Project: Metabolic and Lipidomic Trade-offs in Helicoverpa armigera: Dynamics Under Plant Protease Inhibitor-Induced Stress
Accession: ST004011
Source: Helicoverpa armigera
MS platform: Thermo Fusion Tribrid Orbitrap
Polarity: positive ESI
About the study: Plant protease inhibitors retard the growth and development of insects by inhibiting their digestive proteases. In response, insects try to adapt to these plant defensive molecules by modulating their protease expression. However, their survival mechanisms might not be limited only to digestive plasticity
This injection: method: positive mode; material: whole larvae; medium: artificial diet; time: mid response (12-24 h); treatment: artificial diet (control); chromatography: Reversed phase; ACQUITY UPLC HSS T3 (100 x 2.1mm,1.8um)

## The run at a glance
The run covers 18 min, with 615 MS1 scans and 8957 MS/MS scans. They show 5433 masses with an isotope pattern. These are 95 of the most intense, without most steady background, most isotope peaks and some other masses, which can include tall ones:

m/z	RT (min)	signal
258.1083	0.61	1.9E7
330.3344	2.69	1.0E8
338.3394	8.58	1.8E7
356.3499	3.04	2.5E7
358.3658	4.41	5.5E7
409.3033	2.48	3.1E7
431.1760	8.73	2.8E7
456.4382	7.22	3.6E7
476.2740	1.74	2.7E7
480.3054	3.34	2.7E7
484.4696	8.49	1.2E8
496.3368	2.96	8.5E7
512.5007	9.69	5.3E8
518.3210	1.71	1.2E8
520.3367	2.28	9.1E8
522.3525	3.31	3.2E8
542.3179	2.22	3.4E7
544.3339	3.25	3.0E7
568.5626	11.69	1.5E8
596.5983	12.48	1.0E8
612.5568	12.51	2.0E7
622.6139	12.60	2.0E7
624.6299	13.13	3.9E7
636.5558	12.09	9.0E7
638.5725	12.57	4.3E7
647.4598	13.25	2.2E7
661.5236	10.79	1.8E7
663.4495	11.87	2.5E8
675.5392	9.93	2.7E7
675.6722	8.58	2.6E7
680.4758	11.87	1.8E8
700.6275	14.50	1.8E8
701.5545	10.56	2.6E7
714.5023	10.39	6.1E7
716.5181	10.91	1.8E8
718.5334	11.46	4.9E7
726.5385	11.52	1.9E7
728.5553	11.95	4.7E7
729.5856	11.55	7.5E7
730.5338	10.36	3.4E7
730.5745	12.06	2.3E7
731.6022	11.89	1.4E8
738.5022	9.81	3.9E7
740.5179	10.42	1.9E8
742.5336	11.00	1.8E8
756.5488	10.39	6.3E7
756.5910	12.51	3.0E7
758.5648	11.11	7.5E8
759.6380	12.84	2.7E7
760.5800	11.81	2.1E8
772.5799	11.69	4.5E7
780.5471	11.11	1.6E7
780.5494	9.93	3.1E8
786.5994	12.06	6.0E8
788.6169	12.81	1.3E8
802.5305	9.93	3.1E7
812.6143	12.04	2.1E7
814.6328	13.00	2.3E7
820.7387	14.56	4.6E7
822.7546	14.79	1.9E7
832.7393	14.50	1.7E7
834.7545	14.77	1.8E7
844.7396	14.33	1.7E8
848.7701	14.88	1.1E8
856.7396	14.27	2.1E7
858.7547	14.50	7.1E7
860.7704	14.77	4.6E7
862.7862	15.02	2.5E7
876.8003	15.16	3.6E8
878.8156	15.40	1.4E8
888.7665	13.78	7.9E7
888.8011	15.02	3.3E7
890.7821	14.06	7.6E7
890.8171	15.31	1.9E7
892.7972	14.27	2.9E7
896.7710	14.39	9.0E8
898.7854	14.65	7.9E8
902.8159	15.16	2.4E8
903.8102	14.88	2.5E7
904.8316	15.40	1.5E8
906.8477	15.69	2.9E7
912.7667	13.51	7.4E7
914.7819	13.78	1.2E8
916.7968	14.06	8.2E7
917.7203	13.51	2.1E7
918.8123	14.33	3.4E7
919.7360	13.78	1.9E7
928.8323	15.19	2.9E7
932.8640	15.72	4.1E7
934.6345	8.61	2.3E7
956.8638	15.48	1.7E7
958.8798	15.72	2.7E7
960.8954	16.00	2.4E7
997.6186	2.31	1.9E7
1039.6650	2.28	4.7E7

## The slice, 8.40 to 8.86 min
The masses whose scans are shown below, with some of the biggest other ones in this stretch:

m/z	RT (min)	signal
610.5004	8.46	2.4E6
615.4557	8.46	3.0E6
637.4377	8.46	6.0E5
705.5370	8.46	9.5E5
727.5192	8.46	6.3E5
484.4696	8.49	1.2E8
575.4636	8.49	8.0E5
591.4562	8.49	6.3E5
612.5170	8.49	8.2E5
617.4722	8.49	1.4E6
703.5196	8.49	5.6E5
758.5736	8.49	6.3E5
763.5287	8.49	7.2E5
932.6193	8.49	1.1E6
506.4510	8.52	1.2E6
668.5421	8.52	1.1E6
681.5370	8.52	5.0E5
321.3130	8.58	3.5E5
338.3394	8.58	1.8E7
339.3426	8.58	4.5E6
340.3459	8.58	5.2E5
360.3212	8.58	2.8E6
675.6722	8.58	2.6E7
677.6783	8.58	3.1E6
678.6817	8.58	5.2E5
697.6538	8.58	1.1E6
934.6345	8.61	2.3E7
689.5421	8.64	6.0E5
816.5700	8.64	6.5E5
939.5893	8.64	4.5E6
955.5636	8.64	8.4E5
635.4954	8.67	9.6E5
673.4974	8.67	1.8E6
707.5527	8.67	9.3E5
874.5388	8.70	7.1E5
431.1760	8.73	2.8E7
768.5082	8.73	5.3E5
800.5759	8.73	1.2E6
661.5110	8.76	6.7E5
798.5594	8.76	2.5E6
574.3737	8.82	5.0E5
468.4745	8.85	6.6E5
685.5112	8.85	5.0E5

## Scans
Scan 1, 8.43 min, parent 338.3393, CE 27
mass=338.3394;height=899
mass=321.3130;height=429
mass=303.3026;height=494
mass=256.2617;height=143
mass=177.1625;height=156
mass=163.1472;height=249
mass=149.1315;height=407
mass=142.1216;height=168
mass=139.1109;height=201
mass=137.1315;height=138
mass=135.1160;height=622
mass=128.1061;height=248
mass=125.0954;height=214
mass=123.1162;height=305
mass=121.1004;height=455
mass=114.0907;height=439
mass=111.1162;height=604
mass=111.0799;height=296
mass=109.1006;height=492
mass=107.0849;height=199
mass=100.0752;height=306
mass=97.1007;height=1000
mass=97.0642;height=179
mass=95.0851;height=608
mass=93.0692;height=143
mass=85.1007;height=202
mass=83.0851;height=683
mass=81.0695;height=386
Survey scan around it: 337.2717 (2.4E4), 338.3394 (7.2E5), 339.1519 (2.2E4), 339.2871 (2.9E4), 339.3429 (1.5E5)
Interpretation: Assigned product ions: 97.1007 C7H13+, 83.0851 C6H11+. The ion is C22H44NO+. Likely class: Fatty Acyls.

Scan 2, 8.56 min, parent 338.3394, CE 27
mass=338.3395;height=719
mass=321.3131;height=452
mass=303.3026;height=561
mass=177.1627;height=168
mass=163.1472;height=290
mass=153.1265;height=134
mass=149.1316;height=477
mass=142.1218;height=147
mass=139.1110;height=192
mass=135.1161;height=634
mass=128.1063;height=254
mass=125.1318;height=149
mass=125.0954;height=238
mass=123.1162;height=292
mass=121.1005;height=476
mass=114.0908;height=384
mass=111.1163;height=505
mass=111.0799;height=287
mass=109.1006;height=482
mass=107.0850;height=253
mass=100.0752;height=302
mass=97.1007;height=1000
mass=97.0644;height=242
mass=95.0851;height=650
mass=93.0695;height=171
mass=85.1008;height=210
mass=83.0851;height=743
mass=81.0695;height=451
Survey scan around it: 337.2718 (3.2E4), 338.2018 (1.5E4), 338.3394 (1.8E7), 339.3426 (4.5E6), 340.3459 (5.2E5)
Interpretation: Fragments: 97.1007 C7H13+, 95.0851 C7H11+, 83.0851 C6H11+. The ion is C22H44NO+. Likely class: Fatty Acyls.

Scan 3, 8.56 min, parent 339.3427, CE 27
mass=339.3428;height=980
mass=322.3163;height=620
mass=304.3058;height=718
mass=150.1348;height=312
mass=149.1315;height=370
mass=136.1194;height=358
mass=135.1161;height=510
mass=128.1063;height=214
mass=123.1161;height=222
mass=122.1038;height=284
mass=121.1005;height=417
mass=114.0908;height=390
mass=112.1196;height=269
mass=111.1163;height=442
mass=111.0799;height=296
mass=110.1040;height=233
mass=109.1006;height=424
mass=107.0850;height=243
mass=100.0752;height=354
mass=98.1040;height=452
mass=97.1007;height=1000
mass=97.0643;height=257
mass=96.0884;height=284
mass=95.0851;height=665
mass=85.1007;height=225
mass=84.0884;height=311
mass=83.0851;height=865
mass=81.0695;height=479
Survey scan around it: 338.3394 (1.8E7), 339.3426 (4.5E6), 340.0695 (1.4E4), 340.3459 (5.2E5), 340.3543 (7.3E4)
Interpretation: Tentatively the lipid FA 22:1 amide (C22H43NO, [M+H]+). The selected precursor is its M+1 isotope peak.

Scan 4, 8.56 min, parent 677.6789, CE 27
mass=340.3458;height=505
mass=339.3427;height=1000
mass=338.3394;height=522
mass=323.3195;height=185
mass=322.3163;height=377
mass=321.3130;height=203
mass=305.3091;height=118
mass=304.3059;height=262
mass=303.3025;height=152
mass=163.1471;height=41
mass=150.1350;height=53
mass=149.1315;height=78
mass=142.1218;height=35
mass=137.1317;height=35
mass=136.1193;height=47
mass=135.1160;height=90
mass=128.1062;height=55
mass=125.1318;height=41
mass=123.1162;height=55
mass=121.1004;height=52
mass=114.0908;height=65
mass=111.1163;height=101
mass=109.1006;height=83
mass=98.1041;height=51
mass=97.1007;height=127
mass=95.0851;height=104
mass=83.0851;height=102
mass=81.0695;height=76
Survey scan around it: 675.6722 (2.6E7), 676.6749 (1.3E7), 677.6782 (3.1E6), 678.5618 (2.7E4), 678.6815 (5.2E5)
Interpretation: Best ion formula, uncertain: C44H87N2O2+. The selected precursor is its M+2 isotope peak.

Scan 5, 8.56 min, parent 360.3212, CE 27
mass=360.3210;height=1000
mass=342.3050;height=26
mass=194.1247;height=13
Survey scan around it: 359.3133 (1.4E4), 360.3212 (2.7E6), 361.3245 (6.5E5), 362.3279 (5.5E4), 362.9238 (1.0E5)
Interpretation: Appears at about the same time as scan 1, and the two masses fit one molecule, C22H43NO, as [M+H]+ there and [M+Na]+ here. So this ion is probably C22H43NNaO+.

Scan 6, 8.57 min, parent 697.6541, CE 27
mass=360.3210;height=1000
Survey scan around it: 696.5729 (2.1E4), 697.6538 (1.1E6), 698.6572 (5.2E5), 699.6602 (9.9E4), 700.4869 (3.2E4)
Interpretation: Appears at about the same time as scan 1, and the two masses fit one molecule, C22H43NO, as [M+H]+ there and [2M+Na]+ here. The ion is then C44H86N2NaO2+.

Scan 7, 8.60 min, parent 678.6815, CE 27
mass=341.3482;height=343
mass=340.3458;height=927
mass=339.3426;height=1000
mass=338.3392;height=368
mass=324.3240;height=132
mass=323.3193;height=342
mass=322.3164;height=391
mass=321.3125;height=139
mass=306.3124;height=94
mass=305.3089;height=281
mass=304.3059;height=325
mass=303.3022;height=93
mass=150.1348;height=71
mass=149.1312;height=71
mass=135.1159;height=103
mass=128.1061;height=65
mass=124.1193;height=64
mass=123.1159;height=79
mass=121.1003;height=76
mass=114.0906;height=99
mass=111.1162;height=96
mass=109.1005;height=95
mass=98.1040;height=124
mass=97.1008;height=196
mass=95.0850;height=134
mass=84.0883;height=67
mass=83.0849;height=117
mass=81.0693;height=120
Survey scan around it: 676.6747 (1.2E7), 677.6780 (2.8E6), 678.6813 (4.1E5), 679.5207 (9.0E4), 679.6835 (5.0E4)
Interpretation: Fragments with one fitting formula: 111.1162 C8H15+, 97.1008 C7H13+, 83.0849 C6H11+.

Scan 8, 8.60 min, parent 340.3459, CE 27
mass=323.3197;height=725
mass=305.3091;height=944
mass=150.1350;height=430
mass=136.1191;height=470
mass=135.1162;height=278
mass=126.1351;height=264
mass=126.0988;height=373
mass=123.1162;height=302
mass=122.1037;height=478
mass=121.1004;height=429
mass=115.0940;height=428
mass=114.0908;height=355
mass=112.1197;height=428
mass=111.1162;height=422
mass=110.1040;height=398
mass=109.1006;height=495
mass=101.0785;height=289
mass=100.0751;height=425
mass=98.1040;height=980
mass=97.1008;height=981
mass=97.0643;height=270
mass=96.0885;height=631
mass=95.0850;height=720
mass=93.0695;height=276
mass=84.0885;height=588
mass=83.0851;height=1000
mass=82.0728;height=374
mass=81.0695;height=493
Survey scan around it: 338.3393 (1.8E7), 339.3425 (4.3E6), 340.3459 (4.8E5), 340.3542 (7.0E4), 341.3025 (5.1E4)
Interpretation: Tentatively the lipid FA 22:1 amide (C22H43NO, [M+H]+). The selected precursor is its M+2 isotope peak.

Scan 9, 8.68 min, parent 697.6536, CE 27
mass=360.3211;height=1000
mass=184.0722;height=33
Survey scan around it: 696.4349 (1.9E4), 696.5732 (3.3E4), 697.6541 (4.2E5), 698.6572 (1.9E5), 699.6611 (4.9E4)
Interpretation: This mass peaks at the same time as that of scan 1, and together they fit one molecule, C22H43NO, as [M+H]+ there and [2M+Na]+ here. So this ion is probably C44H86N2NaO2+.

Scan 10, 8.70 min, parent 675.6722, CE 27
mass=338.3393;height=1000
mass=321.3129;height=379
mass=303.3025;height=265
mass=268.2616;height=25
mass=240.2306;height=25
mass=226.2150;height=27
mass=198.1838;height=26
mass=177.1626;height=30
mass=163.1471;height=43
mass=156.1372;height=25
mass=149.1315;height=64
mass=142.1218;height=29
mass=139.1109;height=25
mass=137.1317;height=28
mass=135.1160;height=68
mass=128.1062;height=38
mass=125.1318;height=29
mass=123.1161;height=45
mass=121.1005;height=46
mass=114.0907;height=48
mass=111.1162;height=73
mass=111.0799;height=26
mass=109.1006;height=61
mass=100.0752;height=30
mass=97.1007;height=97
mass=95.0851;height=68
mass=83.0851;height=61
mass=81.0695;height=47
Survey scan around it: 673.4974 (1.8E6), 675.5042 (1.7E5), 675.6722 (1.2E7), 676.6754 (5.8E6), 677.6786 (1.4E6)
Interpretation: This mass peaks at the same time as that of scan 1, and together they fit one molecule, C22H43NO, as [M+H]+ there and [2M+H]+ here. The ion is then C44H87N2O2+.

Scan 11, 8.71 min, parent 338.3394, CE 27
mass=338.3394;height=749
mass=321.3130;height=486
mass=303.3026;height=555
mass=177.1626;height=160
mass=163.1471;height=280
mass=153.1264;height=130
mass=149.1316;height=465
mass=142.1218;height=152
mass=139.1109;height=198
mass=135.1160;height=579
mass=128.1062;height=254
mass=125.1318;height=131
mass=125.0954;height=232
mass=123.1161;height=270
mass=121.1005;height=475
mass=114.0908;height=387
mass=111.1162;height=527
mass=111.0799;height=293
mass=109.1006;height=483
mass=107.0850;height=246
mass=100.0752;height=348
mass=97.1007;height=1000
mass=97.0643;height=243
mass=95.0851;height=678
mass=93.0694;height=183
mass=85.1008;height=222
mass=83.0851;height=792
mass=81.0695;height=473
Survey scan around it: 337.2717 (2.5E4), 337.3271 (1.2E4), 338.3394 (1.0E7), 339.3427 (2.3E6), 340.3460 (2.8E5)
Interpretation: Fragments: 303.3026 C22H39+, 135.1160 C10H15+, 111.1162 C8H15+, 97.1007 C7H13+, 95.0851 C7H11+, 83.0851 C6H11+. The ion is C22H44NO+. Likely class: Fatty Acyls.

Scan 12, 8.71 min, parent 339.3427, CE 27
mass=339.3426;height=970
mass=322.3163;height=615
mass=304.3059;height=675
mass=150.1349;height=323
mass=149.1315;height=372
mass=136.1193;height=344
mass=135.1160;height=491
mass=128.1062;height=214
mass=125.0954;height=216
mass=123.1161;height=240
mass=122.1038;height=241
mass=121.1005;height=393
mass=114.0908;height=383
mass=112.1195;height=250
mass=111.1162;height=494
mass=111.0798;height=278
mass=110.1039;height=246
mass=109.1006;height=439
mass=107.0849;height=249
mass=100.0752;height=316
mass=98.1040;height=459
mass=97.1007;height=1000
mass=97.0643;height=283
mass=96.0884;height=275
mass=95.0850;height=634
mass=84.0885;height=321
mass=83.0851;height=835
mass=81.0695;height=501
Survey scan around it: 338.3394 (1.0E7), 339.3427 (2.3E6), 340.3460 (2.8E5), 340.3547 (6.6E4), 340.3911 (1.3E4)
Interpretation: Tentatively the lipid FA 22:1 amide (C22H43NO, [M+H]+). The selected precursor is its M+1 isotope peak.

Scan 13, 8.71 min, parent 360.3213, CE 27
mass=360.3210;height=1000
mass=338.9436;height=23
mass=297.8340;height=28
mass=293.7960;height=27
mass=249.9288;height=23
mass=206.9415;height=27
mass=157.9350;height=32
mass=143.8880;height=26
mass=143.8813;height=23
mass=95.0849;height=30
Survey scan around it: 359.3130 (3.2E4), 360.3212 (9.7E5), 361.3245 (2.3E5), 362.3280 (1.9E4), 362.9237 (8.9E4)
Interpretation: This mass peaks at the same time as that of scan 1, and together they fit one molecule, C22H43NO, as [M+H]+ there and [M+Na]+ here. The ion is then C22H43NNaO+.

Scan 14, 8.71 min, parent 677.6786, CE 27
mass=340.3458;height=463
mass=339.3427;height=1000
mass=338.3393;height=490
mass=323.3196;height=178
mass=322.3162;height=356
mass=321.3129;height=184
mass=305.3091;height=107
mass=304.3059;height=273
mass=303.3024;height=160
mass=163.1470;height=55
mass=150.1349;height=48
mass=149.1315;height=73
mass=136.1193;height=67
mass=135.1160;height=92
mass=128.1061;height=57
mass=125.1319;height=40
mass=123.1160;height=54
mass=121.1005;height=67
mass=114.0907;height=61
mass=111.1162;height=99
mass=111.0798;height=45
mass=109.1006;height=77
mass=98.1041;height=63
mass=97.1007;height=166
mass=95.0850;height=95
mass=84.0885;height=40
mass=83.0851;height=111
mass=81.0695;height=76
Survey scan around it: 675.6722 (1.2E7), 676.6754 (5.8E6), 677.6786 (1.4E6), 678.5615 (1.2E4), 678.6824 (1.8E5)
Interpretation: Best ion formula, uncertain: C44H87N2O2+. The selected precursor is its M+2 isotope peak.

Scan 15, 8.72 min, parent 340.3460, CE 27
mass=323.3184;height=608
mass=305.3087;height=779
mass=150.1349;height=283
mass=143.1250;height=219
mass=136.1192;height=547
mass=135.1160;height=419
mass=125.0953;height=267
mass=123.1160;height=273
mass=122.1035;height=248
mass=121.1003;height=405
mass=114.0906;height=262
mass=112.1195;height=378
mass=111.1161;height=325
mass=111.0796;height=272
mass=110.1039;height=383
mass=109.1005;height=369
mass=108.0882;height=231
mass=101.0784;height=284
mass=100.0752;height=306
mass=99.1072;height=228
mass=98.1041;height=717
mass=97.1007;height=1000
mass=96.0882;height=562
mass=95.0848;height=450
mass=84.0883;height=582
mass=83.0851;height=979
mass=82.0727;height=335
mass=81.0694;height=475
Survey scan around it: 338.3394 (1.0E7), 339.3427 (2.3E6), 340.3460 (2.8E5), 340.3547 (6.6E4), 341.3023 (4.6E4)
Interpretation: Tentatively the lipid FA 22:1 amide (C22H43NO, [M+H]+). The selected precursor is its M+2 isotope peak.

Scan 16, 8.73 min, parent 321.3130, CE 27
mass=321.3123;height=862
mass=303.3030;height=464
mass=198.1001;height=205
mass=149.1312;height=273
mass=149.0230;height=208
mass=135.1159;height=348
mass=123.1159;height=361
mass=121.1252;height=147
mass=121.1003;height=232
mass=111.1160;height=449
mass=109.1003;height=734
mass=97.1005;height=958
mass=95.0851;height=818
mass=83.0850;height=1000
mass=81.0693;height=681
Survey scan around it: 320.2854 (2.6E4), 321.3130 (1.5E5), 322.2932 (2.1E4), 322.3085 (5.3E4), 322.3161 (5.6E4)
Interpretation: This mass peaks at the same time as that of scan 1, and together they fit one molecule, C22H43NO, as [M+H]+ there and [M+H-NH3]+ here. So this ion is probably C22H41O+.

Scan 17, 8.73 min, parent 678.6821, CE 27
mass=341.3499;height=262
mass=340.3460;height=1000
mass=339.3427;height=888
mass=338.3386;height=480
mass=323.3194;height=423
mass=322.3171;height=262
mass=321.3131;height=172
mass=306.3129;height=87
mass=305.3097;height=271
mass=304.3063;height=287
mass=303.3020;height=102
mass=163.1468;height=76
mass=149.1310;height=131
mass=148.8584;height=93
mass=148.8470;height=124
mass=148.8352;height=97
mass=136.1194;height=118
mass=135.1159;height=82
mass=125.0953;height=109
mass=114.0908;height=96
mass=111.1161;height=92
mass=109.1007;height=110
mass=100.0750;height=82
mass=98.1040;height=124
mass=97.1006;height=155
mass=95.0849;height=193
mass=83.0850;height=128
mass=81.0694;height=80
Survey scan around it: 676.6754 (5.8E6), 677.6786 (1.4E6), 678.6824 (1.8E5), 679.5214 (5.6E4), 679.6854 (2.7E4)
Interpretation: Fragments with one fitting formula: 111.1161 C8H15+, 97.1006 C7H13+, 83.0850 C6H11+.

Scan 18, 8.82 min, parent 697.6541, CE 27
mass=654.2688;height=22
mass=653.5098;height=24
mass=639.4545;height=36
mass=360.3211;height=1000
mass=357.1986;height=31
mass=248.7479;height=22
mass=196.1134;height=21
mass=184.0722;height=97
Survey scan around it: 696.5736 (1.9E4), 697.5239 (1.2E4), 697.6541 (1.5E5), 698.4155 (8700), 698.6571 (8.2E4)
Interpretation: This mass peaks at the same time as that of scan 1, and the two masses fit one molecule, C22H43NO, as [M+H]+ there and [2M+Na]+ here. That would make the ion C44H86N2NaO2+.

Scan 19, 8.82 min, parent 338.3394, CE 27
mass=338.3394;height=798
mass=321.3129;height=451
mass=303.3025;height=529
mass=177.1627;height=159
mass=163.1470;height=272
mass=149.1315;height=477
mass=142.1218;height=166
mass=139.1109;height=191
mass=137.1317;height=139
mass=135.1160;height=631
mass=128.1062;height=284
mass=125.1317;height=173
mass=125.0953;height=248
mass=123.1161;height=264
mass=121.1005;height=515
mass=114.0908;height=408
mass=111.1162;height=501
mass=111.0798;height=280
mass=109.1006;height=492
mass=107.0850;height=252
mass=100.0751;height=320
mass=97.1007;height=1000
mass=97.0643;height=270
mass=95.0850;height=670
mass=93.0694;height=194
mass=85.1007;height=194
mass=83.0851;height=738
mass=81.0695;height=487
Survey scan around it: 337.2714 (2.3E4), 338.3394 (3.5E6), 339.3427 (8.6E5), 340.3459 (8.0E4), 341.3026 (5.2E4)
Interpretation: Assigned product ions: 135.1160 C10H15+, 97.1007 C7H13+, 95.0850 C7H11+, 83.0851 C6H11+. The ion is C22H44NO+. Likely class: Fatty Acyls. May be an in-source fragment.

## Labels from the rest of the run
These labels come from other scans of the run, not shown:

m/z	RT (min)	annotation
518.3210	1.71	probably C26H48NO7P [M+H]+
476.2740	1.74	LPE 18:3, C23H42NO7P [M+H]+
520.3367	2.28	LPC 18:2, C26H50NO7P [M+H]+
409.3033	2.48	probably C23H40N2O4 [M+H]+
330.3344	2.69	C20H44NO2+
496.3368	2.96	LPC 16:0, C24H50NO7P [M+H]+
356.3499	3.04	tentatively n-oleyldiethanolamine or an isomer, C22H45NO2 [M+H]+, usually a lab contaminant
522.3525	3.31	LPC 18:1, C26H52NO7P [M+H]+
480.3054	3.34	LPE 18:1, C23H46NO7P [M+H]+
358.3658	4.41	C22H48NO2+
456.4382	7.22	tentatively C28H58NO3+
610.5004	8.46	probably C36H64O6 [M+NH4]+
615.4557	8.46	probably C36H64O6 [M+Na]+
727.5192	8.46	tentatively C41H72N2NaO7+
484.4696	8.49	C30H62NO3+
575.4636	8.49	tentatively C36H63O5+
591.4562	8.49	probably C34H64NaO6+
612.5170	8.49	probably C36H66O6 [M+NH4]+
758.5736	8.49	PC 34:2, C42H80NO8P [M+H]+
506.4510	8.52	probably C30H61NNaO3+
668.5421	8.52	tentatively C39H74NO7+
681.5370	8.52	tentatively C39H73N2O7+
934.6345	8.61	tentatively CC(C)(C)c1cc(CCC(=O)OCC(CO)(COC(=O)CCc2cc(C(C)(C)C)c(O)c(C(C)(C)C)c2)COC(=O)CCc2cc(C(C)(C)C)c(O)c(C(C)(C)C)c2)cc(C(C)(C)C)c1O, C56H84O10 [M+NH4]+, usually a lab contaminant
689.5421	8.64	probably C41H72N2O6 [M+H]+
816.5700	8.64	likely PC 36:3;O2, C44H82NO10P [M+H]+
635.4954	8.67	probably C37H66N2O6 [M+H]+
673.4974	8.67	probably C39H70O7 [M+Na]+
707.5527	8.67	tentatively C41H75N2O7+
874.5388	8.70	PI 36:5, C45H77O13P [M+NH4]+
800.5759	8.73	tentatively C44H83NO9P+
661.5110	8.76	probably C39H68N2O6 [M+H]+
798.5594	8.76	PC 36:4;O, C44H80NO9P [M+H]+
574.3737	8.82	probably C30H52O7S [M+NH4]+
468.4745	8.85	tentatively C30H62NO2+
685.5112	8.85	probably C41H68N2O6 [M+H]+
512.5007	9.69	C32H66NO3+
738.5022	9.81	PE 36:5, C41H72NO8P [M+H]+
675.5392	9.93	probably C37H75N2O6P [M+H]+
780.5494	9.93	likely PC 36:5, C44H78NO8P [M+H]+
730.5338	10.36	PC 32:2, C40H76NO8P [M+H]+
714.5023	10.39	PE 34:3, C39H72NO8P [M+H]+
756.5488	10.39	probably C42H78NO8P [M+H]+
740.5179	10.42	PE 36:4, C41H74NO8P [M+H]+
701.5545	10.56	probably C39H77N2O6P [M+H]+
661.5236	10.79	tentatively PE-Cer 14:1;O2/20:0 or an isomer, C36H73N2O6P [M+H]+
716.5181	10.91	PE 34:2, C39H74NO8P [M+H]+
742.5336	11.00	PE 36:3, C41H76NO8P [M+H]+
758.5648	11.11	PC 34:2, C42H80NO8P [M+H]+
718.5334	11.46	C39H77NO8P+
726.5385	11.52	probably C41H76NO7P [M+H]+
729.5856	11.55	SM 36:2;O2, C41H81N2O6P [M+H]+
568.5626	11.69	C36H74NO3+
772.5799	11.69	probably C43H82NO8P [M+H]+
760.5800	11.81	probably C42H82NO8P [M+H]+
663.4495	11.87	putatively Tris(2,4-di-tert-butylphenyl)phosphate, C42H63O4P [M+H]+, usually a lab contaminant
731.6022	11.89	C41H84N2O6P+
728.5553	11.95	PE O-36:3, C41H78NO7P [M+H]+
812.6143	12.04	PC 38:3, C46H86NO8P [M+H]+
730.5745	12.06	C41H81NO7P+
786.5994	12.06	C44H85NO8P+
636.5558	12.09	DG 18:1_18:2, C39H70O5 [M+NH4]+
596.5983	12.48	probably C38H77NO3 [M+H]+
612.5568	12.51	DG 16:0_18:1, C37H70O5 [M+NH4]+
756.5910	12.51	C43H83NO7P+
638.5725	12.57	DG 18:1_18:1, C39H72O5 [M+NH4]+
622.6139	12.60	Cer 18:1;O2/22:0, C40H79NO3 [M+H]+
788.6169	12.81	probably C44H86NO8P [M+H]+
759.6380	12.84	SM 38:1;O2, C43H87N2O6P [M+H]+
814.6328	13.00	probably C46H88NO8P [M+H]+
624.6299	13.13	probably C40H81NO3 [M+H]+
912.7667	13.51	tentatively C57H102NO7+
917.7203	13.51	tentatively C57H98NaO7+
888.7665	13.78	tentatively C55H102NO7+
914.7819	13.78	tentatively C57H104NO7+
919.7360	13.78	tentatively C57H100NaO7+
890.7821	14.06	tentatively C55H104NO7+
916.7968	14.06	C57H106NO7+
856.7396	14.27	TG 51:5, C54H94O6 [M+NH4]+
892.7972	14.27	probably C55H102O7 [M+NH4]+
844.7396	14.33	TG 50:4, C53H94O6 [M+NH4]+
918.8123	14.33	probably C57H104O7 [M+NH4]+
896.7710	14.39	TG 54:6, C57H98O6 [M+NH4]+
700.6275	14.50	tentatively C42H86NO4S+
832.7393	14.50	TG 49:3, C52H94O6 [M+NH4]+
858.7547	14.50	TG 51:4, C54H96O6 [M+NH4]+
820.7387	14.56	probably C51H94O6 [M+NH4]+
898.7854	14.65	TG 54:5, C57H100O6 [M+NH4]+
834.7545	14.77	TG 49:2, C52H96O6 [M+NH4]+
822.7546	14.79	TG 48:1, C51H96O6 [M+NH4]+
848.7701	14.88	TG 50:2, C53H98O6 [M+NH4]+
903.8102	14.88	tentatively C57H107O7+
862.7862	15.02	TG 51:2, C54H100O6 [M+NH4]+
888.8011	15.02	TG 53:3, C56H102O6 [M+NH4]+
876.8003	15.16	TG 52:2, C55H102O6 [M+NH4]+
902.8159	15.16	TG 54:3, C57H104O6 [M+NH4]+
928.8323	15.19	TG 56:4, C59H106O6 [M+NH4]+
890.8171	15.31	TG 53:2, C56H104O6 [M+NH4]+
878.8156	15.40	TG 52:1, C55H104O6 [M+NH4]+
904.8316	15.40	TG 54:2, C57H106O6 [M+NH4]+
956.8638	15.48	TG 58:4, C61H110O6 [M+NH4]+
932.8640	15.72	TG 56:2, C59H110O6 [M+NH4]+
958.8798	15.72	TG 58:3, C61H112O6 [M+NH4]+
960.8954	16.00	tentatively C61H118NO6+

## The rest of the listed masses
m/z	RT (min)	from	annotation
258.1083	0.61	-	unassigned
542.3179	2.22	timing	probably [M+Na]+ of the molecule that gives 520.3367 (LPC 18:2)
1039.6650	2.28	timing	probably [2M+H]+ of the molecule that gives 520.3367 (LPC 18:2)
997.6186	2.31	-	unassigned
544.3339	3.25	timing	probably [M+Na]+ of the molecule that gives 522.3525 (LPC 18:1)
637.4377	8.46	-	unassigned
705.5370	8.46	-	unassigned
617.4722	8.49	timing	probably [M+Na]+ of the molecule that gives 612.5170 (C36H66O6)
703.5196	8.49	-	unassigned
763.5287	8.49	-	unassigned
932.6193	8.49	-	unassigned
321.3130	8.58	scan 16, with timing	C22H41O+, probably an in-source fragment of the molecule that gives 675.6722 (C44H87N2O2+)
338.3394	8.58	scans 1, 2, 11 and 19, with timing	C22H44NO+, probably an in-source fragment of the molecule that gives 675.6722 (C44H87N2O2+)
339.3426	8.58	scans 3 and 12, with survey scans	probably an isotope peak of 338.3394
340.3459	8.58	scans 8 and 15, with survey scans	probably an isotope peak of 338.3394
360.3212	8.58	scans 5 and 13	probably C22H43NNaO+, which with 675.6722 and 697.6538 fits [M+Na]+ of C22H43NO
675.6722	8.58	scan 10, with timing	probably [2M+H]+ of the molecule that gives 360.3212 (C22H43NO)
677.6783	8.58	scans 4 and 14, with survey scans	probably an isotope peak of 675.6722
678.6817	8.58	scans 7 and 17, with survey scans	probably an isotope peak of 675.6722
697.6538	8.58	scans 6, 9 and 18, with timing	probably [2M+Na]+ of the molecule that gives 360.3212 (C22H43NO)
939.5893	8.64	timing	probably [M+Na]+ of the molecule that gives 934.6345 (C56H84O10), usually a lab contaminant
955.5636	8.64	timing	probably [M+K]+ of the molecule that gives 934.6345 (C56H84O10), usually a lab contaminant
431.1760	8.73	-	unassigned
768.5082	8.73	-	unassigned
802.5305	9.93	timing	probably [M+Na]+ of the molecule that gives 780.5494 (likely PC 36:5)
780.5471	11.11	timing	probably [M+Na]+ of the molecule that gives 758.5648 (PC 34:2)
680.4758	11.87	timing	probably [M+NH4]+ of the molecule that gives 663.4495 (putatively Tris(2,4-di-tert-butylphenyl)phosphate), usually a lab contaminant
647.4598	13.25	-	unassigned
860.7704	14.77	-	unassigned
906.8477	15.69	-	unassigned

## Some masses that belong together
- At 2.28 min, 3 masses probably come from one molecule, LPC 18:2 (C26H50NO7P): 520.3367 [M+H]+, 542.3179 [M+Na]+ and 1039.6650 [2M+H]+.
- At 3.31 min, 2 masses probably come from one molecule, LPC 18:1 (C26H52NO7P): 522.3525 [M+H]+ and 544.3339 [M+Na]+.
- At 8.49 min, 2 masses probably come from one molecule, C36H66O6: 612.5170 [M+NH4]+ and 617.4722 [M+Na]+.
- At 8.58 min, 3 masses probably come from one molecule, C22H43NO: 360.3212 [M+Na]+, 675.6722 [2M+H]+ and 697.6538 [2M+Na]+.
- At 8.61 min, 3 masses probably come from one molecule, tentatively CC(C)(C)c1cc(CCC(=O)OCC(CO)(COC(=O)CCc2cc(C(C)(C)C)c(O)c(C(C)(C)C)c2)COC(=O)CCc2cc(C(C)(C)C)c(O)c(C(C)(C)C)c2)cc(C(C)(C)C)c1O (C56H84O10), usually a lab contaminant: 934.6345 [M+NH4]+, 939.5893 [M+Na]+ and 955.5636 [M+K]+.
- At 9.93 min, 2 masses probably come from one molecule, likely PC 36:5 (C44H78NO8P): 780.5494 [M+H]+ and 802.5305 [M+Na]+.
- At 11.11 min, 2 masses probably come from one molecule, PC 34:2 (C42H80NO8P): 758.5648 [M+H]+ and 780.5471 [M+Na]+.
- At 11.87 min, 2 masses probably come from one molecule, putatively Tris(2,4-di-tert-butylphenyl)phosphate (C42H63O4P), usually a lab contaminant: 663.4495 [M+H]+ and 680.4758 [M+NH4]+.